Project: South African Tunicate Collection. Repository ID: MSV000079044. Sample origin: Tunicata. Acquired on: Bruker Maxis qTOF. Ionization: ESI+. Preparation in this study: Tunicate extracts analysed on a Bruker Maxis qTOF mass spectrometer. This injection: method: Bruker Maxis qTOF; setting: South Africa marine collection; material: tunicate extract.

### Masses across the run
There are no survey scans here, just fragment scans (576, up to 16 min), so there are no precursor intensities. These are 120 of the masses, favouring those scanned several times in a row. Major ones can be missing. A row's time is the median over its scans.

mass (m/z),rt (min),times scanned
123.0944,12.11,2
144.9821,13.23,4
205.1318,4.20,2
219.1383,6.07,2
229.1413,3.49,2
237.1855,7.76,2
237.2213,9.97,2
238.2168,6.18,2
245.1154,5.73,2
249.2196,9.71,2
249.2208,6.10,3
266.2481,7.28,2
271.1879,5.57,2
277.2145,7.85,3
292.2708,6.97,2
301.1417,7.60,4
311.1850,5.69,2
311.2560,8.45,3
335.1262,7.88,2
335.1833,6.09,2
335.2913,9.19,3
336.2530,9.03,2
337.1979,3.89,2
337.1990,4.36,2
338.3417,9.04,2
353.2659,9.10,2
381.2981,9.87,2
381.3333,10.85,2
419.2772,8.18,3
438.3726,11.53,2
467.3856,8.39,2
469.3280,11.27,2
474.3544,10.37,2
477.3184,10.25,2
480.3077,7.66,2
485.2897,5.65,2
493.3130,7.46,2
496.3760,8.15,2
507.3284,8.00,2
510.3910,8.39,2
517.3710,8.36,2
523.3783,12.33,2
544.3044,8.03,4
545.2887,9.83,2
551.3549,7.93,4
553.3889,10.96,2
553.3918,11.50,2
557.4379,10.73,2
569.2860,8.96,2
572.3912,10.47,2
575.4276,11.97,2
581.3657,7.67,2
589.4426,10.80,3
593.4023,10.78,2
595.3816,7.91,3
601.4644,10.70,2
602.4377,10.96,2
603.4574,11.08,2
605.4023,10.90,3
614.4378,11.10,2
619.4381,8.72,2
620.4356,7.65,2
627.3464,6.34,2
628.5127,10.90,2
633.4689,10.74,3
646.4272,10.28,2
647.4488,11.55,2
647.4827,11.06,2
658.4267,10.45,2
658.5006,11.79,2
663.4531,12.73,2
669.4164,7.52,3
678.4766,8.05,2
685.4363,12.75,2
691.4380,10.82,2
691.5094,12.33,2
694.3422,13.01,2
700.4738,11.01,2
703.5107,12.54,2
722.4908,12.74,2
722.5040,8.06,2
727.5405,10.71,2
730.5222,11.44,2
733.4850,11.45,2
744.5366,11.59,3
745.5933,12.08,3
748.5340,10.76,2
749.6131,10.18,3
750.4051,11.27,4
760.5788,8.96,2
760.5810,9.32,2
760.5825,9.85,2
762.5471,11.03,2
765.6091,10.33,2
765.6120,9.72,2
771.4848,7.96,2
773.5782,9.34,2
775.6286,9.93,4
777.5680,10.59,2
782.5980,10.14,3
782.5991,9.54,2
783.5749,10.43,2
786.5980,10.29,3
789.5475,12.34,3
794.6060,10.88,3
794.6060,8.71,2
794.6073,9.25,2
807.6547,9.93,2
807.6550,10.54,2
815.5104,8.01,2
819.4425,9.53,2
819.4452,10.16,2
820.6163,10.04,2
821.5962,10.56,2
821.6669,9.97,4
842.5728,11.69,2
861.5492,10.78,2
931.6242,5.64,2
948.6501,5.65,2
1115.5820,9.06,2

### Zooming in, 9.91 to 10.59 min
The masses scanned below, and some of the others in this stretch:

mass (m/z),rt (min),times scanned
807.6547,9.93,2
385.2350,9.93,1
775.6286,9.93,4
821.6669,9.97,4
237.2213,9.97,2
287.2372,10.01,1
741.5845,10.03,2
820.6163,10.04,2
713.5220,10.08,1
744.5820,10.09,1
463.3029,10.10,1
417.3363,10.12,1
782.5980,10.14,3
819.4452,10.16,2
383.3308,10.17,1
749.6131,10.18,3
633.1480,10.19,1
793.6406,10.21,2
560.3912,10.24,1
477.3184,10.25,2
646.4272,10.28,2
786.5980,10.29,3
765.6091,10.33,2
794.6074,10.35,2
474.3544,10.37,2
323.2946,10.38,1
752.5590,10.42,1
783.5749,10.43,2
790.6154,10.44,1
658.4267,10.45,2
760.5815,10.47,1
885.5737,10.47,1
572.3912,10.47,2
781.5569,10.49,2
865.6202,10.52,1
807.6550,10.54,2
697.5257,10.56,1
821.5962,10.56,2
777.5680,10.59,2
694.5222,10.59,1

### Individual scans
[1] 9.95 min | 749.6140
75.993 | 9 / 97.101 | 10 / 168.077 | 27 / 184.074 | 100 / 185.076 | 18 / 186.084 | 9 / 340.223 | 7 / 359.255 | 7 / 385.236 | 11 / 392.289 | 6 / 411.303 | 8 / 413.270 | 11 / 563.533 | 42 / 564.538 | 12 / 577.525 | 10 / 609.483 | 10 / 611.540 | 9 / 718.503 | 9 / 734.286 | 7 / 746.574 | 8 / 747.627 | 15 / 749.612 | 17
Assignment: A weak lead: PC O-33:1, C41H82NO7P, [M+NH4]+.
Peaks: 97.101: C7H13+; 168.077: C5H15NO3P+; 184.074: C5H15NO4P+; 340.223: C15H35NO5P+; 413.270: C19H42O7P+; 609.483: C33H70O7P+; 749.612: C41H86N2O7P+ (precursor)

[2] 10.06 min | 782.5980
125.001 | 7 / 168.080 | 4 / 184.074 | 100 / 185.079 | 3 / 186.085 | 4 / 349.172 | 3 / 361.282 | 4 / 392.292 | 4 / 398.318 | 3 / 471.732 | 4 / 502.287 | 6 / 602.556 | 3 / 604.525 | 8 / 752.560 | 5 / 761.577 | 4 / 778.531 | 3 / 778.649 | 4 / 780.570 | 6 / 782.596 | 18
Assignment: Best ion formula, uncertain: C45H85NO7P+.
Peaks: 125.001: C2H6O4P+; 168.080: C12H10N+; 184.074: C5H15NO4P+; 752.560: C43H79NO7P+ (loss of C2H6)

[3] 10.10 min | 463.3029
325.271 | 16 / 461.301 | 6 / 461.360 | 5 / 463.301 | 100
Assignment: Best ion formula, uncertain: C25H44NaO6+.
Peaks: 325.271: C18H38NaO3+; 463.301: C25H44NaO6+ (precursor)

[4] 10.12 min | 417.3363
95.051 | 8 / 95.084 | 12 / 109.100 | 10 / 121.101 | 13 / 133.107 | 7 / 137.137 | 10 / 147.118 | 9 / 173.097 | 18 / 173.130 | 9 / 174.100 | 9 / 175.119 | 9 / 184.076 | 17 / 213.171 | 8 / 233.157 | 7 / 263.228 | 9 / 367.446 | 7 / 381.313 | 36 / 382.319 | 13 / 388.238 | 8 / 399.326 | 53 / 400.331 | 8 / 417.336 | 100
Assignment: Mass differences fit H2O to 399.326. Tentative formulas, best first: C27H45O3+, score 0.94. Assuming C27H45O3+: assigned product ions: 399.326 C27H43O2+, 381.313 C27H41O+, 173.097 C12H13O+, 147.118 C11H15+, 121.101 C9H13+, 95.084 C7H11+, 95.051 C6H7O+.

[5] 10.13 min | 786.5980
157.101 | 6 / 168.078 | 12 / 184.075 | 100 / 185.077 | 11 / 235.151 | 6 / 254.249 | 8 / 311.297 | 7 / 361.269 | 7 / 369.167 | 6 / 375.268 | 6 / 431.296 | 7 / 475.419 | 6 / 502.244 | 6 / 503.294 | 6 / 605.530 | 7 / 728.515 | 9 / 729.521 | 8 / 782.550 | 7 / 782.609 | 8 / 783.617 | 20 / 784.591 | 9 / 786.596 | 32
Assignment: [M+H]+ of PC 36:2, C44H84NO8P (rule-based lipid annotation).
Peaks: 157.101: C12H13+; 168.078: C5H15NO3P+; 235.151: C18H19+; 254.249: C16H32NO+; 311.297: C20H39O2+; 475.419: C31H55O3+; 786.596: C44H85NO8P+ (precursor)

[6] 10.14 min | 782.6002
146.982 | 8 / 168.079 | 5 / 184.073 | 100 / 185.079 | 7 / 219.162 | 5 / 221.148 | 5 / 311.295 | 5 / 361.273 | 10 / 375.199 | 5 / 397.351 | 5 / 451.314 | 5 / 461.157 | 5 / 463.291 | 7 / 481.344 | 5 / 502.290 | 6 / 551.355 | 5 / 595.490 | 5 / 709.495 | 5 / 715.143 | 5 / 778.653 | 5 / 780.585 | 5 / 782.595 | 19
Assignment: Best ion formula, uncertain: C45H85NO7P+.
Peaks: 168.079: C5H15NO3P+; 184.073: C5H15NO4P+; 311.295: C20H39O2+; 361.273: C23H37O3+; 481.344: C28H50O4P+

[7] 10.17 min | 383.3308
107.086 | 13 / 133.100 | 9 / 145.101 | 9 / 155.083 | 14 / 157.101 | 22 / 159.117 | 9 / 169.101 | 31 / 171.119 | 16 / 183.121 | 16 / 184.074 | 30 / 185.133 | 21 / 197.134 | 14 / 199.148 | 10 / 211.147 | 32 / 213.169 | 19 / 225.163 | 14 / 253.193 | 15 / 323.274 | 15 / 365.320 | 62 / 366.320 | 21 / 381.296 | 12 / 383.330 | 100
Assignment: Mass differences fit H2O to 365.320. Tentative formulas, best first: C27H43O+, score 0.93. Assuming C27H43O+: peaks explained: 365.320 C27H41+, 323.274 C24H35+, 225.163 C17H21+, 211.147 C16H19+, 199.148 C15H19+, 197.134 C15H17+, 185.133 C14H17+, 169.101 C13H13+, 159.117 C12H15+, 157.101 C12H13+, 145.101 C11H13+, 107.086 C8H11+.

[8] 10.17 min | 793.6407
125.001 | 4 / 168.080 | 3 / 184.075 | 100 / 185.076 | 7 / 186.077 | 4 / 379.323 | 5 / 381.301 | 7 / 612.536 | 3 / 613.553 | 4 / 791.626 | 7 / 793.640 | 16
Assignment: Composition C43H90N2O8P+; not identified further.

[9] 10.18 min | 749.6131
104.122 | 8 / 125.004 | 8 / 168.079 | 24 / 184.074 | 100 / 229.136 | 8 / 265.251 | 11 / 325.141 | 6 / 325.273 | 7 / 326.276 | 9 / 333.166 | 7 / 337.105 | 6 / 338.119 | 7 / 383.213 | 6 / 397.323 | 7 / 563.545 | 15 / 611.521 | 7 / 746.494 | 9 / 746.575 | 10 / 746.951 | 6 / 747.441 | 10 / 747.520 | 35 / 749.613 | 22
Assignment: A weak lead: PC O-33:1, C41H82NO7P, [M+NH4]+. A better scan would help confirm this.
Peaks: 168.079: C5H15NO3P+; 184.074: C5H15NO4P+; 265.251: C18H33O+; 325.273: C20H37O3+; 749.613: C41H86N2O7P+ (precursor)

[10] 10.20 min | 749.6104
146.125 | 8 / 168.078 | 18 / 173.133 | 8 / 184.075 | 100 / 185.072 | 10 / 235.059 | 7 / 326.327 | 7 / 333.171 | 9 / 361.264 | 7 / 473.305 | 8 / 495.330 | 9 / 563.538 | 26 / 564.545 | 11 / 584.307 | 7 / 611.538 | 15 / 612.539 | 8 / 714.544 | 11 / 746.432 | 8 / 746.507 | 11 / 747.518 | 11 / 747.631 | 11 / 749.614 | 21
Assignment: A weak lead: PC O-33:1, C41H82NO7P, [M+NH4]+. A better scan would help confirm this.
Peaks: 168.078: C5H15NO3P+; 173.133: C13H17+; 563.538: C37H71O3+; 612.539: C40H70NO3+; 749.614: C41H86N2O7P+ (precursor)

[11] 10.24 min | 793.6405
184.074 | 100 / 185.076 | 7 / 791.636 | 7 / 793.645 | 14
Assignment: C43H90N2O8P+; most likely C43H86NO8P as [M+NH4]+. No structure assigned.
Peaks: 184.074: C5H15NO4P+; 793.645: C43H90N2O8P+ (precursor)

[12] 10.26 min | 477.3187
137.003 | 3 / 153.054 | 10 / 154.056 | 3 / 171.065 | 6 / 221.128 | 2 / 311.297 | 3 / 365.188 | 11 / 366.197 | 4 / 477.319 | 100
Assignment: Best ion formula, uncertain: C26H46NaO6+. A better scan would help confirm this.

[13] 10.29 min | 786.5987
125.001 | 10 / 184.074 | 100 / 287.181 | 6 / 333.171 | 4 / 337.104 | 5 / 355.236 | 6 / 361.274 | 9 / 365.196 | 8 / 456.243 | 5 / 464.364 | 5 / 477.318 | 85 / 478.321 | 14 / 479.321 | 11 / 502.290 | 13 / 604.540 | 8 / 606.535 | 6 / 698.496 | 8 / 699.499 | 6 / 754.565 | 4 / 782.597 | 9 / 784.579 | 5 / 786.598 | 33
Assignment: Level 3: PC 36:2 | C44H84NO8P | [M+H]+.
Peaks: 125.001: C2H6O4P+; 184.074: C5H15NO4P+; 287.181: C22H23+; 333.171: C19H25O5+; 361.274: C23H37O3+; 502.290: C25H45NO7P+; 604.540: C35H75NO4P+; 699.499: C39H72O8P+ (loss of C5H13N); 786.598: C44H85NO8P+ (precursor)

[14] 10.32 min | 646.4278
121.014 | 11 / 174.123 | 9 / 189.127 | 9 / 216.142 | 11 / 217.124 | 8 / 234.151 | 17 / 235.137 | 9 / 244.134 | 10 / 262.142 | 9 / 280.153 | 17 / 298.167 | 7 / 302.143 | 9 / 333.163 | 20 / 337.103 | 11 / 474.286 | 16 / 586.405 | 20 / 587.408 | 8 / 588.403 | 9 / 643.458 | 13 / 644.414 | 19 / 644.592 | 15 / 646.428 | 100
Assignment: Best ion formula, uncertain: C35H61NNaO8+. A better scan would help confirm this.
Peaks: 121.014: C3H5O5+; 217.124: C14H17O2+; 234.151: C14H20NO2+; 244.134: C15H18NO2+; 262.142: C13H21NNaO3+; 298.167: C15H24NO5+; 474.286: C25H41NNaO6+; 586.405: C33H57NNaO6+ (loss of C2H4O2); 646.428: C35H61NNaO8+ (precursor)

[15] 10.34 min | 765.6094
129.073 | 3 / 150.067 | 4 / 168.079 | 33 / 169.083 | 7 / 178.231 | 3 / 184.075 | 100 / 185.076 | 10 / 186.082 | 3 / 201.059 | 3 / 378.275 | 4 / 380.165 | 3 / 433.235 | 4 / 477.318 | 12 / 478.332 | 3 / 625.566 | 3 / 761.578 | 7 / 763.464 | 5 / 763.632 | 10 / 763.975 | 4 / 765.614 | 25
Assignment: A weak lead: PC 33:0, C41H82NO8P, [M+NH4]+.
Peaks: 168.079: C5H15NO3P+; 378.275: C19H41NO4P+; 765.614: C41H86N2O8P+ (precursor)

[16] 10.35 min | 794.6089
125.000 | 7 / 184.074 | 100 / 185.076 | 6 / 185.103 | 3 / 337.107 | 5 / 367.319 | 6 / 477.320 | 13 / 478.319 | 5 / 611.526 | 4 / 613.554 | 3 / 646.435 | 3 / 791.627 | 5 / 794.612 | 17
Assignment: [M+H]+ of PC O-38:5, C46H84NO7P (rule-based lipid annotation).
Peaks: 125.000: C2H6O4P+; 184.074: C5H15NO4P+; 367.319: C23H43O3+; 794.612: C46H85NO7P+ (precursor)

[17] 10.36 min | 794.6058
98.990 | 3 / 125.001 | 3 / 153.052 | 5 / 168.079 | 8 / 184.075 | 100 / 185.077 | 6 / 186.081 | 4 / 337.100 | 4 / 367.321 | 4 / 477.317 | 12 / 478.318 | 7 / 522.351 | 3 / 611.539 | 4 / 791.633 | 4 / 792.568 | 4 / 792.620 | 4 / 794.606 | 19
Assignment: Level 3: PC O-38:5 | C46H84NO7P | [M+H]+. Sum composition; the individual chains are not resolved.
Peaks: 168.079: C5H15NO3P+; 477.317: C28H46O4P+; 611.539: C41H71O3+; 794.606: C46H85NO7P+ (precursor)

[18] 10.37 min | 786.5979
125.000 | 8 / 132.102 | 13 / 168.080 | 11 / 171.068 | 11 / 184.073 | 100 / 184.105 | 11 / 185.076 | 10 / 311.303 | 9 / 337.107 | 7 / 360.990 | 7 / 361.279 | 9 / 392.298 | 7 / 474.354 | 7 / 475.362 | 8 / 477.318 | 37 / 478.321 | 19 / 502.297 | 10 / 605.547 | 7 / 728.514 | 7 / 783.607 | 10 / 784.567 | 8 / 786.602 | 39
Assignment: Composition C44H85NO8P+; not identified further.
Peaks: 125.000: C2H6O4P+; 132.102: C6H14NO2+; 184.073: C5H15NO4P+; 502.297: C25H45NO7P+; 786.602: C44H85NO8P+ (precursor)

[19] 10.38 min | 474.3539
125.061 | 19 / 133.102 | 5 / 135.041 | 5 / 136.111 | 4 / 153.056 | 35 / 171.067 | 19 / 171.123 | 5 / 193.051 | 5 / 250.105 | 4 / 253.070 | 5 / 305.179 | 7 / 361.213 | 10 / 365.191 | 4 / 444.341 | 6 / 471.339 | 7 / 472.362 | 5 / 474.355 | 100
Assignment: Best ion formula, uncertain: C29H48NO4+. A better scan would help confirm this.

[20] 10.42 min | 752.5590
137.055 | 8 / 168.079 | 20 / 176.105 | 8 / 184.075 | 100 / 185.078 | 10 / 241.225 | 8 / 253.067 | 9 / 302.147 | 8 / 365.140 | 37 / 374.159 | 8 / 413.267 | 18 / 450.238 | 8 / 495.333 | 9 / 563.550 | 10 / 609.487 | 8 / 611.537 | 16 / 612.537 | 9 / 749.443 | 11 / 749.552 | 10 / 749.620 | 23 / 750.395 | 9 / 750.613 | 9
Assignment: Composition C43H79NO7P+; not identified further.
Peaks: 168.079: C5H15NO3P+; 611.537: C41H71O3+; 612.537: C40H70NO3+

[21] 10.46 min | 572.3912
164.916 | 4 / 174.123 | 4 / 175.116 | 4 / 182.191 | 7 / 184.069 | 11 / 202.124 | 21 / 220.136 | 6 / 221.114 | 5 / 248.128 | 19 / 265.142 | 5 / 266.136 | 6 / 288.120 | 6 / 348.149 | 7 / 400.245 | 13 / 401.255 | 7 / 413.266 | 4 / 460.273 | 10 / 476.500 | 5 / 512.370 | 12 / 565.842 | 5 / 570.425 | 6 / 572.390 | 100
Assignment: Mass differences fit C2H4O2 to 512.370. Low-mass fragments fit 174.123 C7H16N3O2+.

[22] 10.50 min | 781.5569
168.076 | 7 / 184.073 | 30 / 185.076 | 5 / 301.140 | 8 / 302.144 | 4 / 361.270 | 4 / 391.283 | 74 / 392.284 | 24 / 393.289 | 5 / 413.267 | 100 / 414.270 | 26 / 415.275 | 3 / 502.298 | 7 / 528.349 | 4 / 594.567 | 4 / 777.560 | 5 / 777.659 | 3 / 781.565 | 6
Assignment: Composition C44H79NO8P+; not identified further. The selected precursor is its M+1 isotope peak.

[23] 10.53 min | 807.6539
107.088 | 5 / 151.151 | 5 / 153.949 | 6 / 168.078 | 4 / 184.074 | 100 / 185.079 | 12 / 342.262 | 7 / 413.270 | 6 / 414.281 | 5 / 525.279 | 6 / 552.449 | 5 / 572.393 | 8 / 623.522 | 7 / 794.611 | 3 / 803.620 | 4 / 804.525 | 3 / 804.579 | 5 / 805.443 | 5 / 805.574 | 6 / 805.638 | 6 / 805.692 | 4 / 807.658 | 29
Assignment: Best ion formula, uncertain: C44H92N2O8P+.
Peaks: 184.074: C5H15NO4P+; 342.262: C19H36NO4+; 807.658: C44H92N2O8P+ (precursor)

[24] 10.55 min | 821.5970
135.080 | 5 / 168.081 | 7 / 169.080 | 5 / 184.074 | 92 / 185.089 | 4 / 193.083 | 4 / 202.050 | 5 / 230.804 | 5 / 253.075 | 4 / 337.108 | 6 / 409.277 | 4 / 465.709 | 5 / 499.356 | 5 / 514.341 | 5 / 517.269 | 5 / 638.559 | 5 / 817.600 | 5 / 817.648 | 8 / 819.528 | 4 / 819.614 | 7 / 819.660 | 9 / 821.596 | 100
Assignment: A weak lead: PS 37:1, C43H82NO10P, [M+NH4]+. A better scan would help confirm this.
Peaks: 135.080: C9H11O+; 168.081: C12H10N+; 184.074: C5H15NO4P+; 202.050: C11H8NO3+; 821.596: C43H86N2O10P+ (precursor)

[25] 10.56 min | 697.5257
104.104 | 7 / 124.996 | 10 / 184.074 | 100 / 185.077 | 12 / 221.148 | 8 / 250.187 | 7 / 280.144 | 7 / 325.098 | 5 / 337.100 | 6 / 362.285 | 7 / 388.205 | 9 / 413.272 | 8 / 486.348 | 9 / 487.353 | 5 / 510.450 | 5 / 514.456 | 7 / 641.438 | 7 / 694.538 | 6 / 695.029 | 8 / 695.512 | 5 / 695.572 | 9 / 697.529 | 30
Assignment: C39H74N2O6P+; most likely C39H73N2O6P as [M+H]+. No structure assigned.
Peaks: 184.074: C5H15NO4P+; 487.353: C27H52O5P+; 697.529: C39H74N2O6P+ (precursor)

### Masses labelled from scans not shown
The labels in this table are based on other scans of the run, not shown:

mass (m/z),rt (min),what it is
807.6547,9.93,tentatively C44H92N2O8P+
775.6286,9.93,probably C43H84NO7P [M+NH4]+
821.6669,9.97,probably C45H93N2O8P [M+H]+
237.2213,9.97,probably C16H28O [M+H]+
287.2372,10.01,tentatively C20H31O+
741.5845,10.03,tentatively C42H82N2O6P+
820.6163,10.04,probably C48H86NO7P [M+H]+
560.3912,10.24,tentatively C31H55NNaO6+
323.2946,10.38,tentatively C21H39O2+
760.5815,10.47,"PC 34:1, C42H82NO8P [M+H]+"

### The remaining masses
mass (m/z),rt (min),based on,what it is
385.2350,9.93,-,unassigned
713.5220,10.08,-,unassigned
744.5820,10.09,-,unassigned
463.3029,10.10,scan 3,tentatively C25H44NaO6+
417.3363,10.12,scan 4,unassigned
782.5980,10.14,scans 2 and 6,tentatively C45H85NO7P+
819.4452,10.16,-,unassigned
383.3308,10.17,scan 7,unassigned
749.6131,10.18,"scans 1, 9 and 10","tentatively PC O-33:1, C41H82NO7P [M+NH4]+"
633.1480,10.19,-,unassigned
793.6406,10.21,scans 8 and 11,probably C43H86NO8P [M+NH4]+
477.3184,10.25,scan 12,tentatively C26H46NaO6+
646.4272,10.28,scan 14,tentatively C35H61NNaO8+
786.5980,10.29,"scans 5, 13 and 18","PC 36:2, C44H84NO8P [M+H]+"
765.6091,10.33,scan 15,"tentatively PC 33:0, C41H82NO8P [M+NH4]+"
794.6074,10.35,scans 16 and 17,"PC O-38:5, C46H84NO7P [M+H]+"
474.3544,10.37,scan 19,tentatively C29H48NO4+
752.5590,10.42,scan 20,C43H79NO7P+
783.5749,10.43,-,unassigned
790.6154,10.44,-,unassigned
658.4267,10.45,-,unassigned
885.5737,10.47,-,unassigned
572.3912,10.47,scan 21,unassigned
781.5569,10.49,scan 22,perhaps an isotope peak of C44H79NO8P+
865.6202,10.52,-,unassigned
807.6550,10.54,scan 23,tentatively C44H92N2O8P+
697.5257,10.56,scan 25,probably C39H73N2O6P [M+H]+
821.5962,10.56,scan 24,"tentatively PS 37:1, C43H82NO10P [M+NH4]+"
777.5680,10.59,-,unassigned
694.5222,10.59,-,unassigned